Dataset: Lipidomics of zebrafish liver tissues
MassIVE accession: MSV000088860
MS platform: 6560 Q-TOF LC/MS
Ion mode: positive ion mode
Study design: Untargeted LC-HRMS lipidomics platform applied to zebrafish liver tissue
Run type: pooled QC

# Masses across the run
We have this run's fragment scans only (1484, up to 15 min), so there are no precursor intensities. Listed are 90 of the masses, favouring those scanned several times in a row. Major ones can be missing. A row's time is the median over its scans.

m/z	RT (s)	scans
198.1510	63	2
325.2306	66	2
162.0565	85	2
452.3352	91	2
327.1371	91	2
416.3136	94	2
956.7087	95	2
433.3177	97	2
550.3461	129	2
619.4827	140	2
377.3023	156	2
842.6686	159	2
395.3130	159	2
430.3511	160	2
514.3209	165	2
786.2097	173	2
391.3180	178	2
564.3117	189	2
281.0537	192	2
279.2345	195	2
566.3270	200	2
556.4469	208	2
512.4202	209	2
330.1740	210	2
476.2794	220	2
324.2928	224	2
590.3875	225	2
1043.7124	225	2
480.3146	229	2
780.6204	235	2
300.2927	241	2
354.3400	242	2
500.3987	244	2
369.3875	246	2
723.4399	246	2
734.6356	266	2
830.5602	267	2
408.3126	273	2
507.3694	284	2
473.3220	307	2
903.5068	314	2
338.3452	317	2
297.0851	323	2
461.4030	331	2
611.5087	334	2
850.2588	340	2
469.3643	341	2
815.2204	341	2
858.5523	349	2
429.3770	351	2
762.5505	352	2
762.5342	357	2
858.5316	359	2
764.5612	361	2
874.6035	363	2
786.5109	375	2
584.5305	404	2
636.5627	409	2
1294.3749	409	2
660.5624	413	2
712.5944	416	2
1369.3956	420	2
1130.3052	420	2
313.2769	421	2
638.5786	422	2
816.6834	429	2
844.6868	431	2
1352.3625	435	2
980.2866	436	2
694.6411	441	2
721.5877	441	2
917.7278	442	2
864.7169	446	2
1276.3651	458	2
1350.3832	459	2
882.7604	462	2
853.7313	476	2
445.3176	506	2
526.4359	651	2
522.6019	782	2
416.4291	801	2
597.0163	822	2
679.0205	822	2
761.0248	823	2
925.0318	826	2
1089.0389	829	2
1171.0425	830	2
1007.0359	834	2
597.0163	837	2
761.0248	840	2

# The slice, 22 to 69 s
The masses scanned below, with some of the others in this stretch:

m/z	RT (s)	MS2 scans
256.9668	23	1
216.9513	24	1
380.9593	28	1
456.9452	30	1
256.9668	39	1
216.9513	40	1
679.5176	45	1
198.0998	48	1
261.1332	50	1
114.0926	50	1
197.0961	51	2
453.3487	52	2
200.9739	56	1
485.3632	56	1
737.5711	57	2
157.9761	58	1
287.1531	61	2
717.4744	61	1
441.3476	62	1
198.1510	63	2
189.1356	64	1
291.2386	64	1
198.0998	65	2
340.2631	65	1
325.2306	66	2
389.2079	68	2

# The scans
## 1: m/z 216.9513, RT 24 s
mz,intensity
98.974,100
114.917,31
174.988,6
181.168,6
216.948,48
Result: Likely inorganic or metal-containing ion. This scan alone may not settle the call. Estimated probability 0.62.

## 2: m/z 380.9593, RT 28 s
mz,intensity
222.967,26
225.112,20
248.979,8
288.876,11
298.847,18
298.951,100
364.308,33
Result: Likely inorganic or metal-containing ion. Estimated probability 0.65.

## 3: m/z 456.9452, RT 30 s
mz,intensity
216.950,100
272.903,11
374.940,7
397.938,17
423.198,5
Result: Likely inorganic or metal-containing ion. Estimated probability 0.65.

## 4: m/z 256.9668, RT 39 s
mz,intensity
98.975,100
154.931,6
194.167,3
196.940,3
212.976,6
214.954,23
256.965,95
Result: Likely inorganic or metal-containing ion. Estimated probability 0.80.

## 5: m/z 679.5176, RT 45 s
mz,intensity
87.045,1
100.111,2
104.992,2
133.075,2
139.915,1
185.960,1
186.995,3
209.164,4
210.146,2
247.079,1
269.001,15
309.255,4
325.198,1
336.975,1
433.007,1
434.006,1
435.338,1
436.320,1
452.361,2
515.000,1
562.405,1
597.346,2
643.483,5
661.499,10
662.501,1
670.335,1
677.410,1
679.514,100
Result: Mass differences fit H2O to 661.499. Low-mass fragments fit 133.075 C8H9N2+.

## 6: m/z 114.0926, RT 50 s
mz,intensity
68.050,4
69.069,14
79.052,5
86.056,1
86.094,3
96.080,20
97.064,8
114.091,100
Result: [M+H]+ of C6H11NO, probably Caprolactam, OC1=NCCCCC1. Estimated probability 0.70.
Peaks: 68.050 = C4H6N+ (C2H6O lost); 69.069 = C5H9+ (CH3NO lost); 96.080 = C6H10N+ (H2O lost); 97.064 = C6H9O+ (NH3 lost); 114.091 = C6H12NO+ (precursor)
Possible structures for C6H11NO [M+H]+ (probability): Caprolactam, OC1=NCCCCC1, p=70%; other, p=30%

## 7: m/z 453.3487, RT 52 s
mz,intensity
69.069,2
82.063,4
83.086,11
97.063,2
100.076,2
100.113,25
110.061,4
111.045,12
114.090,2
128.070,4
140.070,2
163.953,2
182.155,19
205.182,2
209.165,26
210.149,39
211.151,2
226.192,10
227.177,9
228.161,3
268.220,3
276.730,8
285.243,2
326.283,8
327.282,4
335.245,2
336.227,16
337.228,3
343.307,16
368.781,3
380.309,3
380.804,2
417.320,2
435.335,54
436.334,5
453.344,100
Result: The ion is C24H45N4O4+. Estimated probability 1.00. Class: Lactams.
Peaks: 83.086 = C6H11+; 100.113 = C6H14N+; 111.045 = C6H7O2+; 128.070 = C6H10NO2+; 209.165 = C12H21N2O+; 210.149 = C12H20NO2+; 326.283 = C23H36N+; 336.227 = C18H30N3O3+ (C6H15NO lost); 453.344 = C24H45N4O4+ (precursor)

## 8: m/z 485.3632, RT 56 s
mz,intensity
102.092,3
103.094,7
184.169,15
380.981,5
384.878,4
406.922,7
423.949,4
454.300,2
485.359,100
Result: Ion formula probably C26H49N2O6+.

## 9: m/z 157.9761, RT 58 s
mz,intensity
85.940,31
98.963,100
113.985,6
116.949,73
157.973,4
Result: Likely inorganic or metal-containing ion. Estimated probability 0.80.

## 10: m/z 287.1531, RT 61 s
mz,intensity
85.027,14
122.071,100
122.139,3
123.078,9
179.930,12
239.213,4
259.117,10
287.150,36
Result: Mass differences fit C2H4 to 259.117. Low-mass fragments fit 122.071 C6H8N3+. Formula candidates: C15H19N4O2+ 0.41.

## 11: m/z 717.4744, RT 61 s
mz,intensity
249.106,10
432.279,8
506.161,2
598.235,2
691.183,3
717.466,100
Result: Ion formula probably C36H66KN6O6+. Another ion of the same compound would help confirm this. Estimated probability 0.55.
Peaks: 432.279 = C28H41KO+•; 717.466 = C36H66KN6O6+ (precursor)

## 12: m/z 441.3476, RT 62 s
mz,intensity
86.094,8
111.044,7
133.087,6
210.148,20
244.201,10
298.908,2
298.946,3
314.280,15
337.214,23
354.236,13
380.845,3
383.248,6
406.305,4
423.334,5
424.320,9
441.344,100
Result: Mass differences fit H2O + NH3 to 406.305. Low-mass fragments fit 111.044 C6H7O2+.

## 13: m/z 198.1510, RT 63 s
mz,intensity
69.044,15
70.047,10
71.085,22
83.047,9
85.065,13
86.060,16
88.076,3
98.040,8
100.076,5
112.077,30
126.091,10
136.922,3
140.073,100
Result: Unassigned.

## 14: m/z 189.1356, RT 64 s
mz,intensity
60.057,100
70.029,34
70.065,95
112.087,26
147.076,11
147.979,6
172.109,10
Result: Ion C7H17N4O2+, likely [M+H]+ of C7H16N4O2; structure open. Estimated probability 0.92. Class: Carboxylic acids and derivatives.
Peaks: 70.029 = C3H4NO+ (C4H13N3O lost); 70.065 = C4H8N+ (C3H9N3O2 lost); 112.087 = C5H10N3+ (C2H7NO2 lost)
Possible structures for C7H16N4O2 [M+H]+ (probability): Arginine methyl ester, COC(=O)C(N)CCCN=C(N)N, p=21%; other, p=79%

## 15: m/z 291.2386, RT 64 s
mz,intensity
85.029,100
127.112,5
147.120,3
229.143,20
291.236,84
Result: Low-mass fragments fit 127.112 C8H15O+, 85.029 C4H5O2+.

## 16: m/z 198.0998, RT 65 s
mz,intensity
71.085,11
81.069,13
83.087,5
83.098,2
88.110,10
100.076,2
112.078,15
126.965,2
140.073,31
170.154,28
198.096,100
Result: Low-mass fragments fit 81.069 C6H9+.

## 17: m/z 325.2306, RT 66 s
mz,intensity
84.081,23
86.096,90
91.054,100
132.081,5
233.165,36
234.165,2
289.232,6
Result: The ion is C21H29N2O+. Estimated probability 1.00. Class: Carboxylic acids and derivatives.
Peaks: 84.081 = C5H10N+; 86.096 = C5H12N+; 91.054 = C7H7+; 132.081 = C9H10N+ (C12H19NO lost); 233.165 = C14H21N2O+ (C7H8 lost)

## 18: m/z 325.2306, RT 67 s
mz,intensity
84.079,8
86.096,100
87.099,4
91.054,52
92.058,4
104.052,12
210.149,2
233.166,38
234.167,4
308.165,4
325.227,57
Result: Tentatively Denatonium, CC[N+](CC)(CC(=O)Nc1c(C)cccc1C)Cc1ccccc1 (C21H29N2O, [M]+). This spectrum alone may not be enough to confirm it. Estimated probability 0.51.
Peaks: 86.096 = C5H12N+; 91.054 = C7H7+; 325.227 = C21H29N2O+ (precursor)
Possible structures for C21H29N2O [M]+ (probability): Denatonium, CC[N+](CC)(CC(=O)Nc1c(C)cccc1C)Cc1ccccc1, p=51%; other, p=49%

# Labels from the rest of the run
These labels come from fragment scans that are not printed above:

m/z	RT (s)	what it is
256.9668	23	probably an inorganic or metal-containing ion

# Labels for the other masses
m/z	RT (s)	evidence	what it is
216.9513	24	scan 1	probably an inorganic or metal-containing ion
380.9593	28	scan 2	probably an inorganic or metal-containing ion
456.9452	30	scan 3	probably an inorganic or metal-containing ion
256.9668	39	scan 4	probably an inorganic or metal-containing ion
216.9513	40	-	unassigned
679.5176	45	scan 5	unassigned
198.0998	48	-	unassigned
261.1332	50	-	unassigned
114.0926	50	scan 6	likely Caprolactam, C6H11NO [M+H]+, usually a lab contaminant
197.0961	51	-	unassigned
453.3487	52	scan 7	C24H45N4O4+
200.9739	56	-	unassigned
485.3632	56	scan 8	tentatively C26H49N2O6+
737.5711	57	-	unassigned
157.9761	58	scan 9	probably an inorganic or metal-containing ion
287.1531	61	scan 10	unassigned
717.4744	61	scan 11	tentatively C36H66KN6O6+
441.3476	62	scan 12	unassigned
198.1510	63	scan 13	unassigned
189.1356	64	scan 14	probably C7H16N4O2 [M+H]+
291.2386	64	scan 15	unassigned
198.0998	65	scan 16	unassigned
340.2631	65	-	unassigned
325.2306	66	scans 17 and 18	tentatively Denatonium, C21H29N2O [M]+, usually a lab contaminant
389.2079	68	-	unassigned